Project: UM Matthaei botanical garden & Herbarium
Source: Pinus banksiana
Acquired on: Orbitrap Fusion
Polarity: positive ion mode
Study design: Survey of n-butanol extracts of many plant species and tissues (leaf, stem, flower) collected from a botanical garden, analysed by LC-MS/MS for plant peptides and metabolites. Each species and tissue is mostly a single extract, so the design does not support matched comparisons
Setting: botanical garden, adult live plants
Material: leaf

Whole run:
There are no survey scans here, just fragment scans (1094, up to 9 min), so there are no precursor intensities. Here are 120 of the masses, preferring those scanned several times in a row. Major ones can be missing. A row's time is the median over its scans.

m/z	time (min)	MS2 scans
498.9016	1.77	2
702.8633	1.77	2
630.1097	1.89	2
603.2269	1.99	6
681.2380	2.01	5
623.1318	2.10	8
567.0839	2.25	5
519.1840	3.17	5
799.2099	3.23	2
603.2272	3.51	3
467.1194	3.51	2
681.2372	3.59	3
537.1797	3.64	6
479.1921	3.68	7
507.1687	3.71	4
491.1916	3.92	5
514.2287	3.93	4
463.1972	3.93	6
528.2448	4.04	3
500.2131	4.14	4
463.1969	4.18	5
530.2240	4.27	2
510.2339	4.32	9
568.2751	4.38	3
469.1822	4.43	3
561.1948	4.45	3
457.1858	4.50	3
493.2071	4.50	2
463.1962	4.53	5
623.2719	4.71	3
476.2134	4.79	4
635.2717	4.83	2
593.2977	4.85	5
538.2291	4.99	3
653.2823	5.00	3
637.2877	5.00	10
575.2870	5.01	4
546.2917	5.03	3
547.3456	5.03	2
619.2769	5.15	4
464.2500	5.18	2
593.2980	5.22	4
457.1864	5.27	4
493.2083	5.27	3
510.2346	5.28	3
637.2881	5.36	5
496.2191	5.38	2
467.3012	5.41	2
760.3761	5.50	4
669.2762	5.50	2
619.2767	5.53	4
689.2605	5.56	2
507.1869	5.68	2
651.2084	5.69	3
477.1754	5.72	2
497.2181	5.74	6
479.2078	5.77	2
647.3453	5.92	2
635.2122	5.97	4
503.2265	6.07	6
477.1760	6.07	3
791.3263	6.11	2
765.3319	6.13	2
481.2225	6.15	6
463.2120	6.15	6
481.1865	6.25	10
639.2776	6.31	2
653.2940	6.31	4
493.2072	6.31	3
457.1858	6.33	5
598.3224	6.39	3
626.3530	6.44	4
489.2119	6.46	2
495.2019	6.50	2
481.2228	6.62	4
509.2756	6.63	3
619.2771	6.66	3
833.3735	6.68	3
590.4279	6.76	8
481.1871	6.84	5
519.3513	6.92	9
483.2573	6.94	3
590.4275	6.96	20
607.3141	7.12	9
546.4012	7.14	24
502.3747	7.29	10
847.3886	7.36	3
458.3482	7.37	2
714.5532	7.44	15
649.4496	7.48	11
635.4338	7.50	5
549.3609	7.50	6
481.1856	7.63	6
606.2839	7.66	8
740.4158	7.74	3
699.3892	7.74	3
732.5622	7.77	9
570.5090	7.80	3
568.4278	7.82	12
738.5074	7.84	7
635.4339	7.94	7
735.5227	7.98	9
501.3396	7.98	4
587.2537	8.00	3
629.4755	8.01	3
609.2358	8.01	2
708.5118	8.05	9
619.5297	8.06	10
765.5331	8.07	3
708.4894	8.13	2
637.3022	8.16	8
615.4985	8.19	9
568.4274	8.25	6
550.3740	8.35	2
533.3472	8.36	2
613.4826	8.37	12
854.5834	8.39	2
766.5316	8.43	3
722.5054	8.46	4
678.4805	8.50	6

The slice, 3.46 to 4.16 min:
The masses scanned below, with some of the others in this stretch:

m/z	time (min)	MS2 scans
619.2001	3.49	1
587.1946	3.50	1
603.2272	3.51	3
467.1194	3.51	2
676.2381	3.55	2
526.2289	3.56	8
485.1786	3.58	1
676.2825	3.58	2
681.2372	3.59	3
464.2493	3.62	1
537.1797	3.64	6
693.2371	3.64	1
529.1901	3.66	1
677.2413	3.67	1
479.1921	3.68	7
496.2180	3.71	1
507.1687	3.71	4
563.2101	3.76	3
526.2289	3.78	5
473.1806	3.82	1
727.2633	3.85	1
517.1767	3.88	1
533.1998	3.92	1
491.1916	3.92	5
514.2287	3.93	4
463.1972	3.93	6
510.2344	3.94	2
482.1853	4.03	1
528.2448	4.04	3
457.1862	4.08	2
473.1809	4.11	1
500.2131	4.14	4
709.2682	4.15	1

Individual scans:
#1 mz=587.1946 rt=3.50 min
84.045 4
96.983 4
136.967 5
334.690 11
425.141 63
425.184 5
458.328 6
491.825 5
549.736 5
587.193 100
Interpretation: Tentative composition C24H36NaO15+.
Fragment ions:
  425.141: C18H26NaO10+ (C6H10O5 lost)
  587.193: C24H36NaO15+ precursor

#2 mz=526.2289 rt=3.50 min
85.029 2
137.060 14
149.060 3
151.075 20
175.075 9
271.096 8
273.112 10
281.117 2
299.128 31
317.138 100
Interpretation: [M+NH4]+ of C25H32O11; a weak lead is 4,7'-Epoxy-3'-methoxy-4',5,9,9'-lignanetetrol 9'-glucoside, COc1cc(C2Oc3c(O)cc(CCCO)cc3C2COC2OC(CO)C(O)C(O)C2O)ccc1O or something close to it. Likely class: 2-arylbenzofuran flavonoids.
Fragment ions:
  137.060: C8H9O2+
  151.075: C9H11O2+
  175.075: C11H11O2+
  271.096: C16H15O4+
  273.112: C16H17O4+
  299.128: C18H19O4+
  317.138: C18H21O5+
Ranked candidates for C25H32O11 [M+NH4]+:
  4,7'-Epoxy-3'-methoxy-4',5,9,9'-lignanetetrol 9'-glucoside, COc1cc(C2Oc3c(O)cc(CCCO)cc3C2COC2OC(CO)C(O)C(O)C2O)ccc1O (0.28)
  Massonianoside D, COc1cc(C2Oc3c(O)cc(CCCO)cc3C2CO)ccc1OC1OC(CO)C(O)C(O)C1O (0.04)
  something else (0.68)

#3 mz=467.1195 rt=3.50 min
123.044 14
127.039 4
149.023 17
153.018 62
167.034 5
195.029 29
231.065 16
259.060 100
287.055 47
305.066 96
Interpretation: Neutral formula C21H22O12 ([M+H]+); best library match Taxifolin 7-glucoside, SMILES O=C1c2c(O)cc(OC3OC(CO)C(O)C(O)C3O)cc2OC(c2ccc(O)c(O)c2)C1O. Isomers are not excluded. (Flavonoids).
Fragment ions:
  123.044: C7H7O2+
  149.023: C8H5O3+
  153.018: C7H5O4+
  195.029: C9H7O5+
  231.065: C13H11O4+
  259.060: C14H11O5+
  287.055: C15H11O6+ (C6H12O6 lost)
  305.066: C15H13O7+ (C6H10O5 lost)

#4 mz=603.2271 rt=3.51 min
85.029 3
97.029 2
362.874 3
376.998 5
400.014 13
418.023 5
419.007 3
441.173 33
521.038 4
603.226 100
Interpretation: Losses from the precursor: C6H10O5 to 441.173. Low-mass fragments fit 97.029 C5H5O2+, 85.029 C4H5O2+. No formula scored well. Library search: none.

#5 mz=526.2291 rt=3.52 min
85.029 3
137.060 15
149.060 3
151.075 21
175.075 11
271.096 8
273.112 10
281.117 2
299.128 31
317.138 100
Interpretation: [M+NH4]+ of C25H32O11; a weak lead is 4,7'-Epoxy-3'-methoxy-4',5,9,9'-lignanetetrol 9'-glucoside, COc1cc(C2Oc3c(O)cc(CCCO)cc3C2COC2OC(CO)C(O)C(O)C2O)ccc1O or something close to it. Likely class: 2-arylbenzofuran flavonoids.
Fragment ions:
  137.060: C8H9O2+
  151.075: C9H11O2+
  175.075: C11H11O2+
  271.096: C16H15O4+
  273.112: C16H17O4+
  299.128: C18H19O4+
  317.138: C18H21O5+
Ranked candidates for C25H32O11 [M+NH4]+:
  4,7'-Epoxy-3'-methoxy-4',5,9,9'-lignanetetrol 9'-glucoside, COc1cc(C2Oc3c(O)cc(CCCO)cc3C2COC2OC(CO)C(O)C(O)C2O)ccc1O (0.28)
  Massonianoside D, COc1cc(C2Oc3c(O)cc(CCCO)cc3C2CO)ccc1OC1OC(CO)C(O)C(O)C1O (0.04)
  something else (0.68)

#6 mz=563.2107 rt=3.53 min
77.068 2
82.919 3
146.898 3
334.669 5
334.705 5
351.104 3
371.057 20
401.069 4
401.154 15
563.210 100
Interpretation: Tentative composition C26H36NaO12+. A better scan would help confirm this.

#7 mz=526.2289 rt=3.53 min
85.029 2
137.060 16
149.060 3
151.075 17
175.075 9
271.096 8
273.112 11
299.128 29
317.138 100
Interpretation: [M+NH4]+ of C25H32O11; a weak lead is 4,7'-Epoxy-3'-methoxy-4',5,9,9'-lignanetetrol 9'-glucoside, COc1cc(C2Oc3c(O)cc(CCCO)cc3C2COC2OC(CO)C(O)C(O)C2O)ccc1O or something close to it. Likely class: 2-arylbenzofuran flavonoids.
Fragment ions:
  137.060: C8H9O2+
  151.075: C9H11O2+
  175.075: C11H11O2+
  271.096: C16H15O4+
  273.112: C16H17O4+
  299.128: C18H19O4+
  317.138: C18H21O5+
Ranked candidates for C25H32O11 [M+NH4]+:
  4,7'-Epoxy-3'-methoxy-4',5,9,9'-lignanetetrol 9'-glucoside, COc1cc(C2Oc3c(O)cc(CCCO)cc3C2COC2OC(CO)C(O)C(O)C2O)ccc1O (0.28)
  Massonianoside D, COc1cc(C2Oc3c(O)cc(CCCO)cc3C2CO)ccc1OC1OC(CO)C(O)C(O)C1O (0.04)
  something else (0.68)

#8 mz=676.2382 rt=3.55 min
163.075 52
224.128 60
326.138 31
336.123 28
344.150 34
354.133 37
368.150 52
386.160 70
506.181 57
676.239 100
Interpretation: Likely formula C36H37NO12 ([M+H]+, ion C36H38NO12+).
Fragment ions:
  163.075: C10H11O2+
  224.128: C12H18NO3+
  326.138: C19H20NO4+
  336.123: C20H18NO4+
  344.150: C19H22NO5+
  354.133: C20H20NO5+
  368.150: C21H22NO5+
  386.160: C21H24NO6+
  506.181: C28H28NO8+ (C8H10O4 lost)
  676.239: C36H38NO12+ precursor

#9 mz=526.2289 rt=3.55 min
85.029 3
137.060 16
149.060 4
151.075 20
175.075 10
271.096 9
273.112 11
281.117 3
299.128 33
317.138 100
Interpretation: [M+NH4]+ of C25H32O11; a weak lead is 4,7'-Epoxy-3'-methoxy-4',5,9,9'-lignanetetrol 9'-glucoside, COc1cc(C2Oc3c(O)cc(CCCO)cc3C2COC2OC(CO)C(O)C(O)C2O)ccc1O or something close to it. Likely class: 2-arylbenzofuran flavonoids.
Fragment ions:
  137.060: C8H9O2+
  151.075: C9H11O2+
  175.075: C11H11O2+
  271.096: C16H15O4+
  273.112: C16H17O4+
  299.128: C18H19O4+
  317.138: C18H21O5+
Ranked candidates for C25H32O11 [M+NH4]+:
  4,7'-Epoxy-3'-methoxy-4',5,9,9'-lignanetetrol 9'-glucoside, COc1cc(C2Oc3c(O)cc(CCCO)cc3C2COC2OC(CO)C(O)C(O)C2O)ccc1O (0.28)
  Massonianoside D, COc1cc(C2Oc3c(O)cc(CCCO)cc3C2CO)ccc1OC1OC(CO)C(O)C(O)C1O (0.04)
  something else (0.68)

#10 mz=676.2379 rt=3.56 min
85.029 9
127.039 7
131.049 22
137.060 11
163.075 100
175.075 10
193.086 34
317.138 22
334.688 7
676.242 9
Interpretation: The ion is C36H38NO12+. A better scan would help confirm this.
Fragment ions:
  85.029: C4H5O2+
  127.039: C6H7O3+
  131.049: C9H7O+
  137.060: C8H9O2+
  163.075: C10H11O2+
  175.075: C11H11O2+
  193.086: C11H13O3+
  317.138: C18H21O5+
  676.242: C36H38NO12+ precursor

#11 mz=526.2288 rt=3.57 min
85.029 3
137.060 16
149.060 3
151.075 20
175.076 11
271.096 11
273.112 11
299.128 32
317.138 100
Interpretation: [M+NH4]+ of C25H32O11; a weak lead is 4,7'-Epoxy-3'-methoxy-4',5,9,9'-lignanetetrol 9'-glucoside, COc1cc(C2Oc3c(O)cc(CCCO)cc3C2COC2OC(CO)C(O)C(O)C2O)ccc1O or something close to it. Likely class: 2-arylbenzofuran flavonoids.
Fragment ions:
  137.060: C8H9O2+
  151.075: C9H11O2+
  175.076: C11H11O2+
  271.096: C16H15O4+
  273.112: C16H17O4+
  299.128: C18H19O4+
  317.138: C18H21O5+
Ranked candidates for C25H32O11 [M+NH4]+:
  4,7'-Epoxy-3'-methoxy-4',5,9,9'-lignanetetrol 9'-glucoside, COc1cc(C2Oc3c(O)cc(CCCO)cc3C2COC2OC(CO)C(O)C(O)C2O)ccc1O (0.28)
  Massonianoside D, COc1cc(C2Oc3c(O)cc(CCCO)cc3C2CO)ccc1OC1OC(CO)C(O)C(O)C1O (0.04)
  something else (0.68)

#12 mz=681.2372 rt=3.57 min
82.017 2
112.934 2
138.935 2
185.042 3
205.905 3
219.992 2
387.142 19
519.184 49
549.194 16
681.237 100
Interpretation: Likely formula C30H42O16 ([M+Na]+, ion C30H42NaO16+).
Fragment ions:
  185.042: C6H10NaO5+
  519.184: C24H32NaO11+ (C6H10O5 lost)
  549.194: C25H34NaO12+ (C5H8O4 lost)
  681.237: C30H42NaO16+ precursor

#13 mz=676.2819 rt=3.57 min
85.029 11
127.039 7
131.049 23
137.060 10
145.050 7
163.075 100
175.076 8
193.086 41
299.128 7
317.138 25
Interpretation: Appears at about the same time as scan 12, and together they fit one molecule, C30H42O16, as [M+Na]+ there and [M+NH4]+ here. The ion is then C30H46NO16+.
Fragment ions:
  85.029: C4H5O2+
  127.039: C6H7O3+
  131.049: C9H7O+
  137.060: C8H9O2+
  145.050: C6H9O4+
  163.075: C10H11O2+
  175.076: C11H11O2+
  193.086: C11H13O3+
  299.128: C18H19O4+
  317.138: C18H21O5+

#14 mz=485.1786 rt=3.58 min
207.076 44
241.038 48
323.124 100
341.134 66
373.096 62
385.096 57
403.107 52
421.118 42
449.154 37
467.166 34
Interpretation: Tentative composition C21H29N2O11+. A better scan would help confirm this.
Fragment ions:
  207.076: C10H11N2O3+
  241.038: C13H7NO4+•
  323.124: C15H19N2O6+ (C6H10O5 lost)
  341.134: C15H21N2O7+ (C6H8O4 lost)
  449.154: C21H25N2O9+ (2 H2O lost)
  467.166: C21H27N2O10+ (H2O lost)

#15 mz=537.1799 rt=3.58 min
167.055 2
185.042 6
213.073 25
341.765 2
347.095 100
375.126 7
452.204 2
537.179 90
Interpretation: Likely formula C20H34O15 ([M+Na]+, ion C20H34NaO15+).
Fragment ions:
  185.042: C6H10NaO5+
  213.073: C8H14NaO5+
  347.095: C12H20NaO10+ (C8H14O5 lost)
  375.126: C14H24NaO10+ (C6H10O5 lost)
  537.179: C20H34NaO15+ precursor

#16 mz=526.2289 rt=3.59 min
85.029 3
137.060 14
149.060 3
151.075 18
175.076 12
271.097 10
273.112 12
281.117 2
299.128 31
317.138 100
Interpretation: [M+NH4]+ of C25H32O11; a weak lead is 4,7'-Epoxy-3'-methoxy-4',5,9,9'-lignanetetrol 9'-glucoside, COc1cc(C2Oc3c(O)cc(CCCO)cc3C2COC2OC(CO)C(O)C(O)C2O)ccc1O or something close to it. Likely class: 2-arylbenzofuran flavonoids.
Fragment ions:
  137.060: C8H9O2+
  151.075: C9H11O2+
  175.076: C11H11O2+
  271.097: C16H15O4+
  273.112: C16H17O4+
  299.128: C18H19O4+
  317.138: C18H21O5+
Ranked candidates for C25H32O11 [M+NH4]+:
  4,7'-Epoxy-3'-methoxy-4',5,9,9'-lignanetetrol 9'-glucoside, COc1cc(C2Oc3c(O)cc(CCCO)cc3C2COC2OC(CO)C(O)C(O)C2O)ccc1O (0.28)
  Massonianoside D, COc1cc(C2Oc3c(O)cc(CCCO)cc3C2CO)ccc1OC1OC(CO)C(O)C(O)C1O (0.04)
  something else (0.68)

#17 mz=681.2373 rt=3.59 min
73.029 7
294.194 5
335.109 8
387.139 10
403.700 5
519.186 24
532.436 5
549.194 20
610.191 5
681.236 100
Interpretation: Likely formula C30H42O16 ([M+Na]+, ion C30H42NaO16+).
Fragment ions:
  73.029: C3H5O2+
  294.194: C19H27NaO+•
  335.109: C15H20NaO7+
  549.194: C25H34NaO12+ (C5H8O4 lost)
  681.236: C30H42NaO16+ precursor

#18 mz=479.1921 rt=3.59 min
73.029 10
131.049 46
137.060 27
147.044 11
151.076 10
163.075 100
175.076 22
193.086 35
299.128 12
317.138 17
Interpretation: The ion is C24H31O10+.
Fragment ions:
  73.029: C3H5O2+
  131.049: C9H7O+
  137.060: C8H9O2+
  147.044: C9H7O2+
  151.076: C9H11O2+
  163.075: C10H11O2+
  175.076: C11H11O2+
  193.086: C11H13O3+
  299.128: C18H19O4+ (C6H12O6 lost)
  317.138: C18H21O5+ (C6H10O5 lost)

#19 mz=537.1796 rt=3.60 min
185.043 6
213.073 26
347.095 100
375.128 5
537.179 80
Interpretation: Likely formula C20H34O15 ([M+Na]+, ion C20H34NaO15+).
Fragment ions:
  185.043: C6H10NaO5+
  213.073: C8H14NaO5+
  347.095: C12H20NaO10+ (C8H14O5 lost)
  537.179: C20H34NaO15+ precursor

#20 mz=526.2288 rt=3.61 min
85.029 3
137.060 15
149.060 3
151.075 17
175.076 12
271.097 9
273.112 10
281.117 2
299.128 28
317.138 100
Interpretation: [M+NH4]+ of C25H32O11; a weak lead is 4,7'-Epoxy-3'-methoxy-4',5,9,9'-lignanetetrol 9'-glucoside, COc1cc(C2Oc3c(O)cc(CCCO)cc3C2COC2OC(CO)C(O)C(O)C2O)ccc1O or something close to it. Likely class: 2-arylbenzofuran flavonoids.
Fragment ions:
  137.060: C8H9O2+
  151.075: C9H11O2+
  175.076: C11H11O2+
  271.097: C16H15O4+
  273.112: C16H17O4+
  299.128: C18H19O4+
  317.138: C18H21O5+
Ranked candidates for C25H32O11 [M+NH4]+:
  4,7'-Epoxy-3'-methoxy-4',5,9,9'-lignanetetrol 9'-glucoside, COc1cc(C2Oc3c(O)cc(CCCO)cc3C2COC2OC(CO)C(O)C(O)C2O)ccc1O (0.28)
  Massonianoside D, COc1cc(C2Oc3c(O)cc(CCCO)cc3C2CO)ccc1OC1OC(CO)C(O)C(O)C1O (0.04)
  something else (0.68)

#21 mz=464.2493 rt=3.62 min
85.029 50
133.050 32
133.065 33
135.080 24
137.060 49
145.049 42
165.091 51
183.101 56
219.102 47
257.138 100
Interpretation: Likely formula C21H34O10 ([M+NH4]+, ion C21H38NO10+).
Fragment ions:
  85.029: C4H5O2+
  133.050: C5H9O4+
  133.065: C9H9O+
  135.080: C9H11O+
  137.060: C8H9O2+
  145.049: C6H9O4+
  165.091: C10H13O2+
  183.101: C10H15O3+
  219.102: C13H15O3+
  257.138: C13H21O5+

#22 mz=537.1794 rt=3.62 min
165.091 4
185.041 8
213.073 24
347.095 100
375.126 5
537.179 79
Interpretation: Likely formula C20H34O15 ([M+Na]+, ion C20H34NaO15+).
Fragment ions:
  165.091: C10H13O2+
  185.041: C6H10NaO5+
  213.073: C8H14NaO5+
  347.095: C12H20NaO10+ (C8H14O5 lost)
  375.126: C14H24NaO10+ (C6H10O5 lost)
  537.179: C20H34NaO15+ precursor

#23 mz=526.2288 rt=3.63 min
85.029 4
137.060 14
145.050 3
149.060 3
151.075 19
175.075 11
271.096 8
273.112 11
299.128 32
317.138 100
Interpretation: [M+NH4]+ of C25H32O11; a weak lead is 4,7'-Epoxy-3'-methoxy-4',5,9,9'-lignanetetrol 9'-glucoside, COc1cc(C2Oc3c(O)cc(CCCO)cc3C2COC2OC(CO)C(O)C(O)C2O)ccc1O or something close to it. Likely class: 2-arylbenzofuran flavonoids.
Fragment ions:
  137.060: C8H9O2+
  151.075: C9H11O2+
  175.075: C11H11O2+
  271.096: C16H15O4+
  273.112: C16H17O4+
  299.128: C18H19O4+
  317.138: C18H21O5+
Ranked candidates for C25H32O11 [M+NH4]+:
  4,7'-Epoxy-3'-methoxy-4',5,9,9'-lignanetetrol 9'-glucoside, COc1cc(C2Oc3c(O)cc(CCCO)cc3C2COC2OC(CO)C(O)C(O)C2O)ccc1O (0.28)
  Massonianoside D, COc1cc(C2Oc3c(O)cc(CCCO)cc3C2CO)ccc1OC1OC(CO)C(O)C(O)C1O (0.04)
  something else (0.68)

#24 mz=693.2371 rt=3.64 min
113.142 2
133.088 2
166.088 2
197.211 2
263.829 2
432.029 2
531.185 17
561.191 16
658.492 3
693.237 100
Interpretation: Tentative composition C31H42NaO16+.

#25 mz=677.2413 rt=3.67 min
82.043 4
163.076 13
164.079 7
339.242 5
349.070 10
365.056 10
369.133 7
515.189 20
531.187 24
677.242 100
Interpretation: The ion is C31H42NaO15+.
Fragment ions:
  163.076: C10H11O2+
  515.189: C25H32NaO10+ (C6H10O5 lost)
  677.242: C31H42NaO15+ precursor
Ranked candidates for C31H42O15 [M+Na]+:
  COc1cc(C2Oc3c(OC4OC(CO)C(O)C(O)C4O)cc(CCCO)cc3C2CO)ccc1OC1OC(C)C(O)C(O)C1O (0.14)
  COc1cc(CCC(=O)OCCCc2ccc(OC3OC(CO)C(O)C(O)C3O)c(O)c2)ccc1OC1OC(C)C(O)C(O)C1O (in silico) (0.03)
  something else (0.83)

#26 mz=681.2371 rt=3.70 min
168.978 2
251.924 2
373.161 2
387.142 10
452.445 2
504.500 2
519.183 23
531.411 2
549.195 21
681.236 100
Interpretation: Likely formula C30H42O16 ([M+Na]+, ion C30H42NaO16+).
Fragment ions:
  373.161: C19H26NaO6+
  387.142: C19H24NaO7+
  519.183: C24H32NaO11+ (C6H10O5 lost)
  549.195: C25H34NaO12+ (C5H8O4 lost)
  681.236: C30H42NaO16+ precursor

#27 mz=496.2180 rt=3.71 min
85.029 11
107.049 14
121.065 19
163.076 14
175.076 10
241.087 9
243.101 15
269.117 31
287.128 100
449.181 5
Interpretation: Likely formula C24H30O10 ([M+NH4]+, ion C24H34NO10+). Likely class: 2-arylbenzofuran flavonoids.
Fragment ions:
  85.029: C4H5O2+
  107.049: C7H7O+
  121.065: C8H9O+
  163.076: C10H11O2+
  175.076: C11H11O2+
  241.087: C15H13O3+
  243.101: C15H15O3+
  269.117: C17H17O3+
  287.128: C17H19O4+
  449.181: C23H29O9+ (CH5NO lost)

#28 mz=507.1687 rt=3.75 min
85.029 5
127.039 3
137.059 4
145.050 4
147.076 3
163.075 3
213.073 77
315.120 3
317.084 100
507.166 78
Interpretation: Likely formula C19H32O14 ([M+Na]+, ion C19H32NaO14+).
Fragment ions:
  85.029: C4H5O2+
  213.073: C8H14NaO5+
  317.084: C11H18NaO9+ (C8H14O5 lost)
  507.166: C19H32NaO14+ precursor

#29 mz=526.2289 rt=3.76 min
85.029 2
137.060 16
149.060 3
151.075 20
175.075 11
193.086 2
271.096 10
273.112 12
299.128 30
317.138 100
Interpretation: [M+NH4]+ of C25H32O11; a weak lead is 4,7'-Epoxy-3'-methoxy-4',5,9,9'-lignanetetrol 9'-glucoside, COc1cc(C2Oc3c(O)cc(CCCO)cc3C2COC2OC(CO)C(O)C(O)C2O)ccc1O or something close to it. Likely class: 2-arylbenzofuran flavonoids.
Fragment ions:
  137.060: C8H9O2+
  151.075: C9H11O2+
  175.075: C11H11O2+
  271.096: C16H15O4+
  273.112: C16H17O4+
  299.128: C18H19O4+
  317.138: C18H21O5+
Ranked candidates for C25H32O11 [M+NH4]+:
  4,7'-Epoxy-3'-methoxy-4',5,9,9'-lignanetetrol 9'-glucoside, COc1cc(C2Oc3c(O)cc(CCCO)cc3C2COC2OC(CO)C(O)C(O)C2O)ccc1O (0.28)
  Massonianoside D, COc1cc(C2Oc3c(O)cc(CCCO)cc3C2CO)ccc1OC1OC(CO)C(O)C(O)C1O (0.04)
  something else (0.68)

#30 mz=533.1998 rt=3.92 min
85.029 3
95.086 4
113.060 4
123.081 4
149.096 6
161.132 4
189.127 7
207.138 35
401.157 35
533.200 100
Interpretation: Tentative composition C25H34NaO11+.
Fragment ions:
  85.029: C4H5O2+
  95.086: C7H11+
  113.060: C6H9O2+
  123.081: C8H11O+
  149.096: C10H13O+
  161.132: C12H17+
  189.127: C13H17O+
  207.138: C13H19O2+
  401.157: C20H26NaO7+ (C5H8O4 lost)
  533.200: C25H34NaO11+ precursor

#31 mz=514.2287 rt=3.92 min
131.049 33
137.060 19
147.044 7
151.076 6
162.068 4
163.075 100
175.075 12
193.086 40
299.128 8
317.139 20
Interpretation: Likely formula C24H32O11 ([M+NH4]+, ion C24H36NO11+). Likely class: Lignan glycosides.
Fragment ions:
  131.049: C9H7O+
  137.060: C8H9O2+
  147.044: C9H7O2+
  151.076: C9H11O2+
  163.075: C10H11O2+
  175.075: C11H11O2+
  193.086: C11H13O3+
  317.139: C18H21O5+ (C6H15NO6 lost)

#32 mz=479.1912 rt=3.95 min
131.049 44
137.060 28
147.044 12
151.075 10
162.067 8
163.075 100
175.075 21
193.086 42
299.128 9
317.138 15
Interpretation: This mass peaks at the same time as that of scan 27, and the two masses fit one molecule, C24H30O10, as [M+NH4]+ there and [M+H]+ here. The ion is then C24H31O10+.
Fragment ions:
  131.049: C9H7O+
  137.060: C8H9O2+
  147.044: C9H7O2+
  151.075: C9H11O2+
  163.075: C10H11O2+
  175.075: C11H11O2+
  193.086: C11H13O3+
  299.128: C18H19O4+ (C6H12O6 lost)
  317.138: C18H21O5+ (C6H10O5 lost)

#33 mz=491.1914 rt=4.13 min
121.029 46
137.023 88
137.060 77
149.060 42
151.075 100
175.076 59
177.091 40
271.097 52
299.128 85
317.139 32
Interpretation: Tentative composition C25H31O10+.
Fragment ions:
  121.029: C7H5O2+
  137.023: C7H5O3+
  137.060: C8H9O2+
  149.060: C9H9O2+
  151.075: C9H11O2+
  175.076: C11H11O2+
  177.091: C11H13O2+
  271.097: C16H15O4+
  299.128: C18H19O4+ (C7H12O6 lost)
  317.139: C18H21O5+ (C7H10O5 lost)

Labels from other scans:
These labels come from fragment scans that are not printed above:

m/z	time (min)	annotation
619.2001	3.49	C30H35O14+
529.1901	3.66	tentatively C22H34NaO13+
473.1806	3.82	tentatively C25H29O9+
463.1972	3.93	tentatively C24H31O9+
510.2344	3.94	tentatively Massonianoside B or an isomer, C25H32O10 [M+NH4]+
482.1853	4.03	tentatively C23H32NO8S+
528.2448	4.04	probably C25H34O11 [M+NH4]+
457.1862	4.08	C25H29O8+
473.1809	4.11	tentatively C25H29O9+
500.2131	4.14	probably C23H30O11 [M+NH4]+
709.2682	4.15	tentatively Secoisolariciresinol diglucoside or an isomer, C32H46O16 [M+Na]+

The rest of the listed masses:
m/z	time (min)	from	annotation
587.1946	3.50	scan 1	tentatively C24H36NaO15+
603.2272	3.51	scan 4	unknown
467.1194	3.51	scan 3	putatively Taxifolin 7-glucoside or an isomer, C21H22O12 [M+H]+
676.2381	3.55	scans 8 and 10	probably C36H37NO12 [M+H]+
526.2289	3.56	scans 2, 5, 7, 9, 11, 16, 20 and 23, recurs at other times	tentatively 4,7'-Epoxy-3'-methoxy-4',5,9,9'-lignanetetrol 9'-glucoside or an isomer, C25H32O11 [M+NH4]+ (perhaps background, or a peak's tail)
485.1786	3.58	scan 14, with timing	tentatively C21H29N2O11+, though it may just be [M+K]+ of the molecule that gives 464.2493 (C21H34O10)
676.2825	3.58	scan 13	probably C30H42O16 [M+NH4]+
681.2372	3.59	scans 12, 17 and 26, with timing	probably [M+Na]+ of the molecule that gives 676.2825 (C30H42O16)
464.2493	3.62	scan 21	probably C21H34O10 [M+NH4]+
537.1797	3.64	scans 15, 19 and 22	probably C20H34O15 [M+Na]+
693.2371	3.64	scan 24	tentatively C31H42NaO16+
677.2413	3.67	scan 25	C31H42NaO15+
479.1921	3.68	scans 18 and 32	C24H31O10+
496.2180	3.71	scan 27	probably C24H30O10 [M+NH4]+
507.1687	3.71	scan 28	probably C19H32O14 [M+Na]+
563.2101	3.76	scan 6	tentatively C26H36NaO12+
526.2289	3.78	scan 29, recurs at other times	tentatively 4,7'-Epoxy-3'-methoxy-4',5,9,9'-lignanetetrol 9'-glucoside or an isomer, C25H32O11 [M+NH4]+ (perhaps background, or a peak's tail)
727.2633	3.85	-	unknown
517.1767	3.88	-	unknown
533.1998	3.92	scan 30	tentatively C25H34NaO11+
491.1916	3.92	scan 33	tentatively C25H31O10+
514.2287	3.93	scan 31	probably C24H32O11 [M+NH4]+

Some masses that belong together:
- At 3.58 min, 2 masses probably come from one molecule, C30H42O16: 676.2825 [M+NH4]+ and 681.2372 [M+Na]+.